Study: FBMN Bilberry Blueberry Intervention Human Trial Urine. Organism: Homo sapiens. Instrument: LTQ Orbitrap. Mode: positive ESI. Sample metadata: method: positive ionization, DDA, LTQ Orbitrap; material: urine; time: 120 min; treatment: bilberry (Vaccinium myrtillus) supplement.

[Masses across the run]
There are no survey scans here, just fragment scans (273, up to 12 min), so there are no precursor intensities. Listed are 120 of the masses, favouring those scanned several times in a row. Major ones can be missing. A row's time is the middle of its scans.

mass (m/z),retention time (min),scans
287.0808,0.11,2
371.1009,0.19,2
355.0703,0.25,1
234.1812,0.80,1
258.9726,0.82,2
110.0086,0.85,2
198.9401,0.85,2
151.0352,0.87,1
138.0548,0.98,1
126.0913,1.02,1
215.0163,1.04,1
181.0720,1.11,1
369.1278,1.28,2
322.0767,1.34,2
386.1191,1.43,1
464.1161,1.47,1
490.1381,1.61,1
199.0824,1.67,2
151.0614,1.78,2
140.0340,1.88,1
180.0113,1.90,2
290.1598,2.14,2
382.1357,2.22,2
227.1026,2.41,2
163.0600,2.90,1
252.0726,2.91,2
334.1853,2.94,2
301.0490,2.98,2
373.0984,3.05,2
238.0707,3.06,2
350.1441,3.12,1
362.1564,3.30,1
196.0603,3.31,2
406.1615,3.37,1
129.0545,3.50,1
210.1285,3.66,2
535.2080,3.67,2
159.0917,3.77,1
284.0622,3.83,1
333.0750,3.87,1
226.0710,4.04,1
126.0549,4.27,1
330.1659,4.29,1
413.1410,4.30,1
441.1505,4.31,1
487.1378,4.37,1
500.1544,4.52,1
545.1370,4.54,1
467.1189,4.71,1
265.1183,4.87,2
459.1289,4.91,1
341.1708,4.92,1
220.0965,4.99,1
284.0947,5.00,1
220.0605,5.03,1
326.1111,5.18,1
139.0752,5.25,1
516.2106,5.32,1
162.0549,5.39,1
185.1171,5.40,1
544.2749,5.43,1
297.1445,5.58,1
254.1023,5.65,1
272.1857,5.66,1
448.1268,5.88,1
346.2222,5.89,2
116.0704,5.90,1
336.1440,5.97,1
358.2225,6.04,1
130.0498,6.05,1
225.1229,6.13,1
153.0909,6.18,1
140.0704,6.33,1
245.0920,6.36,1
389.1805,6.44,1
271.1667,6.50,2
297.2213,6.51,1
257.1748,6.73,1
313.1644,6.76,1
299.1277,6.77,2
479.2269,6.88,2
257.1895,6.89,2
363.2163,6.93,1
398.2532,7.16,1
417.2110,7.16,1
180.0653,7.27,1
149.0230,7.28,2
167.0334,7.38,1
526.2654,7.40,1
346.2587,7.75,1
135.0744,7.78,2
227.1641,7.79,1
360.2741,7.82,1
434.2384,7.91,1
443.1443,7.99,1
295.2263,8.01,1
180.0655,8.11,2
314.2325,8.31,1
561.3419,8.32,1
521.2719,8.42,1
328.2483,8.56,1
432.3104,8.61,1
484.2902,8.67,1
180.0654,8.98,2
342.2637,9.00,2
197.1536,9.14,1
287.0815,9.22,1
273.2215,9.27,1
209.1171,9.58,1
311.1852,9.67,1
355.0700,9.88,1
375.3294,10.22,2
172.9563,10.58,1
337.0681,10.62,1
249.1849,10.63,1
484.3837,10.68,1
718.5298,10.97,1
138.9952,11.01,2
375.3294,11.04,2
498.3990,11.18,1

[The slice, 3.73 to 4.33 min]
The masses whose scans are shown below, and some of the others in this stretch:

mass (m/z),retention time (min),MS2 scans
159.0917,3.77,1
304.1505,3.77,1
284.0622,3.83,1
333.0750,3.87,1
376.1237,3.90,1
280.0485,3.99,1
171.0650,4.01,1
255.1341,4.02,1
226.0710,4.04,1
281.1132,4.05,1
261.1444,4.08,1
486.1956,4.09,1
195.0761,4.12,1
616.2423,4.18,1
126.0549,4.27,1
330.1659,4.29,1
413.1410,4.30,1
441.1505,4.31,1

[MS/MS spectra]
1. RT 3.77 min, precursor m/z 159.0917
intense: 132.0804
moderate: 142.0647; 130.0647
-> Ion C10H11N2+, likely [M+H]+ of C10H10N2; structure open. Confidence 0.79.
Fragment ions: 142.0647: C10H8N+ loss of NH3; 132.0804: C9H10N+ loss of HCN; 130.0647: C9H8N+ loss of CH3N
Possible structures for C10H10N2 [M+H]+ (probability): 1,2,3,4-tetrahydropyrrolo[2,3-b]indole, c1ccc2c3c([nH]c2c1)NCC3 (15%); something else (85%)

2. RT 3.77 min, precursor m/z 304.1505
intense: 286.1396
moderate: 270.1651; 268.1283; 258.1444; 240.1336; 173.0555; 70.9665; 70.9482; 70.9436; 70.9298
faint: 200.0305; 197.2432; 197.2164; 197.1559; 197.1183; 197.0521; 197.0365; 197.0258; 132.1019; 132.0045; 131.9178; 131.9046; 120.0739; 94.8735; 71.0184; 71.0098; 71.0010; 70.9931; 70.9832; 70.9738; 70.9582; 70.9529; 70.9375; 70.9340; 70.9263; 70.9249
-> Ion C12H22N3O6+, likely [M+H]+ of C12H21N3O6; structure open. A better scan would help confirm this. Confidence 0.72.
Fragment ions: 286.1396: C12H20N3O5+ loss of H2O; 268.1283: C12H18N3O4+ loss of 2 H2O; 258.1444: C11H20N3O4+ loss of CH2O2; 240.1336: C11H18N3O3+ loss of CH2O2 + H2O; 173.0555: C6H9N2O4+; 132.1019: C6H14NO2+

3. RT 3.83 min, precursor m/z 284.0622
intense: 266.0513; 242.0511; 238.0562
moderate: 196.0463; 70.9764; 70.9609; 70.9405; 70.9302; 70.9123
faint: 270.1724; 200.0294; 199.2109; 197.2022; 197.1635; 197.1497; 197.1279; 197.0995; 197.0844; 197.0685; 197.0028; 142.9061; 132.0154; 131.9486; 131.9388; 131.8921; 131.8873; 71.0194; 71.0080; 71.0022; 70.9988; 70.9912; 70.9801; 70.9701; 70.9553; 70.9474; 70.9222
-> Neutral losses: H2O to 266.0513, C2H2O to 242.0511, CH2O2 to 238.0562.

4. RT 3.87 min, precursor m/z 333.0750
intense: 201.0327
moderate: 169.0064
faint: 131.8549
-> Ion formula probably C12H17N2O7S+. A better scan would help confirm this. Confidence 0.72.
Fragment ions: 201.0327: C7H9N2O3S+; 169.0064: C6H5N2O2S+
Possible structures for C12H16N2O7S [M+H]+ (probability): COC(=O)Cc1cn(C2OC(CO)C(O)C2O)c(=S)[nH]c1=O (32%); something else (68%)

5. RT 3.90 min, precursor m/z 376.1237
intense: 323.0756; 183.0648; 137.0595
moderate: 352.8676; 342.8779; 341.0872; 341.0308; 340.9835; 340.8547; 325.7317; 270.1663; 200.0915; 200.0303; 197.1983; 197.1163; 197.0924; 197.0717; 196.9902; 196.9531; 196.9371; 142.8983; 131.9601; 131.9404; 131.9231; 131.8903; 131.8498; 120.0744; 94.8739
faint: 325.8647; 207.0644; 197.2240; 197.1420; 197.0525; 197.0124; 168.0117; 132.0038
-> Ion formula probably C15H22NO10+. Some main peaks are unassigned, so the spectrum may be mixed.

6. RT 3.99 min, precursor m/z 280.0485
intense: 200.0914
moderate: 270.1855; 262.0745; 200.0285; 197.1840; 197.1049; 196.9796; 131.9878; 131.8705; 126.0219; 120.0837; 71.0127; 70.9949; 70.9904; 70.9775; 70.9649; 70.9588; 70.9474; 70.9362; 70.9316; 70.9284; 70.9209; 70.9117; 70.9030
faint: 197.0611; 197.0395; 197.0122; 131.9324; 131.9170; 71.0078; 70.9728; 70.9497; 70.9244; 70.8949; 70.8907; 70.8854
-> Neutral losses: SO3 to 200.0914.

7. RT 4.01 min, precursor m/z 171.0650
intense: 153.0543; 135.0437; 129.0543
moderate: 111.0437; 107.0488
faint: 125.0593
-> Ion C8H11O4+, likely [M+H]+ of C8H10O4; structure open. Confidence 0.95.
Fragment ions: 153.0543: C8H9O3+ loss of H2O; 135.0437: C8H7O2+ loss of 2 H2O; 129.0543: C6H9O3+ loss of C2H2O; 125.0593: C7H9O2+ loss of CH2O2; 111.0437: C6H7O2+ loss of C2H4O2; 107.0488: C7H7O+ loss of CH2O2 + H2O

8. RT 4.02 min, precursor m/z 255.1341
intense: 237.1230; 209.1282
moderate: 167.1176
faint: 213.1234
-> Ion C12H19N2O4+, likely [M+H]+ of C12H18N2O4; structure open. Confidence 0.95. Likely class: Carboxylic acids and derivatives.
Fragment ions: 237.1230: C12H17N2O3+ loss of H2O; 213.1234: C10H17N2O3+ loss of C2H2O; 209.1282: C11H17N2O2+ loss of CH2O2; 167.1176: C9H15N2O+ loss of C3H4O3
Possible structures for C12H18N2O4 [M+H]+ (probability): 2-acetamido-6-(5-oxo-2H-pyrrol-1-yl)hexanoic acid, CC(=O)NC(CCCCN1CC=CC1=O)C(=O)O (11%); something else (89%)

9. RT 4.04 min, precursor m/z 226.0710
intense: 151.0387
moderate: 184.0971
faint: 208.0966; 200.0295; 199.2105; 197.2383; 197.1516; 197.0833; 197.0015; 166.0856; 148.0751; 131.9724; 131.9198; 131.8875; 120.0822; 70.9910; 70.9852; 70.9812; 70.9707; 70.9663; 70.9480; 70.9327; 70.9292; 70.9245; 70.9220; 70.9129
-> Ion formula probably C10H12NO5+. Confidence 0.76. Likely class: Carboxylic acids and derivatives.
Fragment ions: 151.0387: C8H7O3+ loss of C2H5NO2; 148.0751: C9H10NO+ loss of CH2O4

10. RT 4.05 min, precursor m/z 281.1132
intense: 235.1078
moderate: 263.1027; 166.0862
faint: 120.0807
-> Ion C13H17N2O5+, likely [M+H]+ of C13H16N2O5; structure open. A better scan would help confirm this. Confidence 0.75.
Fragment ions: 263.1027: C13H15N2O4+ loss of H2O; 235.1078: C12H15N2O3+ loss of CH2O2; 166.0862: C9H12NO2+; 120.0807: C8H10N+

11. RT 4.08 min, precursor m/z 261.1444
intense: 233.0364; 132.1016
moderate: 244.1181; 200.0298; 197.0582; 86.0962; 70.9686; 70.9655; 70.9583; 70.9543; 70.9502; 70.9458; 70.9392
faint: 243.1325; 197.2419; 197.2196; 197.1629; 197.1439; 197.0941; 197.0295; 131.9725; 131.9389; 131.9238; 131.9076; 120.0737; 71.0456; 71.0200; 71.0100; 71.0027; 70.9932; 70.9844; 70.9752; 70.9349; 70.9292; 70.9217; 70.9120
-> Ion C11H21N2O5+, likely [M+H]+ of C11H20N2O5; structure open. Some main peaks are unassigned, so the spectrum may be mixed.

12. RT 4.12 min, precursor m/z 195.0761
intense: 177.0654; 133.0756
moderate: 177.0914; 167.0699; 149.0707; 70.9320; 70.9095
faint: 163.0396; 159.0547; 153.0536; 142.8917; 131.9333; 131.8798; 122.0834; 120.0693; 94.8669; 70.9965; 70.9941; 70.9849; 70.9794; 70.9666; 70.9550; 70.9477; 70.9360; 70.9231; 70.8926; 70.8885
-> Ion C9H11N2O3+, likely [M+H]+ of C9H10N2O3; structure open. Confidence 0.80.
Fragment ions: 177.0654: C9H9N2O2+ loss of H2O; 159.0547: C9H7N2O+ loss of 2 H2O; 153.0536: C8H9O3+ loss of CH2N2; 149.0707: C8H9N2O+ loss of CH2O2; 133.0756: C8H9N2+ loss of CH2O3

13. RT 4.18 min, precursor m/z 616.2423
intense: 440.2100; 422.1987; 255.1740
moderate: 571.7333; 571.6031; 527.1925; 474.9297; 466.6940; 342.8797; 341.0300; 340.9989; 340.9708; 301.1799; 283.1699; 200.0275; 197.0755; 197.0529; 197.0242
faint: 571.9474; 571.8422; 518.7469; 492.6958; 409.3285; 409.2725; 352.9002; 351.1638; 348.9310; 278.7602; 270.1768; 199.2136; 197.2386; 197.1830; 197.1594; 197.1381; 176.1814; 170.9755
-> Neutral losses: C6H8O6 to 440.2100. Formula candidates: C32H37F3N3O4S+ 0.31.

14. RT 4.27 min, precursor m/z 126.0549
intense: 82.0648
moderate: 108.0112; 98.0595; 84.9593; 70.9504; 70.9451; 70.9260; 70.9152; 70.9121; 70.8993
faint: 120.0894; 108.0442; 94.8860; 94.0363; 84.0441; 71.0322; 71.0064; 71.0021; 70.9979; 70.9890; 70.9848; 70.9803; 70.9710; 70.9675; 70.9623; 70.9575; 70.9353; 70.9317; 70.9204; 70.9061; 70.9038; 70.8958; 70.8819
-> Ion C6H8NO2+, likely [M+H]+ of C6H7NO2; structure open. Confidence 0.73.
Fragment ions: 108.0442: C6H6NO+ loss of H2O; 98.0595: C5H8NO+ loss of CO; 84.0441: C4H6NO+ loss of C2H2O; 82.0648: C5H8N+ loss of CO2

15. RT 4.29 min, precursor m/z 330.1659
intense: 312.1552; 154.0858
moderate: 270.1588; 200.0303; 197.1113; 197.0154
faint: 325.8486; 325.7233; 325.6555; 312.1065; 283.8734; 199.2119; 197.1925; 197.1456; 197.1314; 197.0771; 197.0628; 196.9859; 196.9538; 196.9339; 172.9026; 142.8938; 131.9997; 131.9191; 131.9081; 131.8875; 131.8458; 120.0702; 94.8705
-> Ion C14H24N3O6+, likely [M+H]+ of C14H23N3O6; structure open. A better scan would help confirm this. Confidence 0.72.
Fragment ions: 312.1552: C14H22N3O5+ loss of H2O; 197.0771: C5H13N2O6+; 154.0858: C8H12NO2+

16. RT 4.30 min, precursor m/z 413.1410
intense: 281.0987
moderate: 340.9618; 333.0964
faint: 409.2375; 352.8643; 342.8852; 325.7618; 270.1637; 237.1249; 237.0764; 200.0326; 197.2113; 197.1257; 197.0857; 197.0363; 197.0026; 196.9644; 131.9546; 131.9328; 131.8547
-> Likely N6-Threonylcarbamoyladenosine, CC(O)C(NC(=O)Nc1ncnc2c1ncn2C1OC(CO)C(O)C1O)C(=O)O (C15H20N6O8, [M+H]+). Confidence 0.80.
Fragment ions: 281.0987: C10H13N6O4+; 237.0764: C13H9N4O+
Possible structures for C15H20N6O8 [M+H]+ (probability): N6-Threonylcarbamoyladenosine, CC(O)C(NC(=O)Nc1ncnc2c1ncn2C1OC(CO)C(O)C1O)C(=O)O (80%); something else (20%)

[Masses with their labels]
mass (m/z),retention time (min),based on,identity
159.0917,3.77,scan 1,probably C10H10N2 [M+H]+
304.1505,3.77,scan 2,probably C12H21N3O6 [M+H]+
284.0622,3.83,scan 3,unlabelled
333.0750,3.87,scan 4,tentatively C12H17N2O7S+
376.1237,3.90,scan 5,tentatively C15H22NO10+ (the spectrum may be mixed)
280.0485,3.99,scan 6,unlabelled
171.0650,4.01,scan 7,probably C8H10O4 [M+H]+
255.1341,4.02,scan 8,probably C12H18N2O4 [M+H]+
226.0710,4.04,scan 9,tentatively C10H12NO5+
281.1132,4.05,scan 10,probably C13H16N2O5 [M+H]+
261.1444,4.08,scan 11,probably C11H20N2O5 [M+H]+ (the spectrum may be mixed)
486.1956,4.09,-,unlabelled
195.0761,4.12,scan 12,probably C9H10N2O3 [M+H]+
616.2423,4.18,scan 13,unlabelled
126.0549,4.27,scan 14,probably C6H7NO2 [M+H]+
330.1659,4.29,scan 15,probably C14H23N3O6 [M+H]+
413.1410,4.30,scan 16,"likely N6-Threonylcarbamoyladenosine, C15H20N6O8 [M+H]+"
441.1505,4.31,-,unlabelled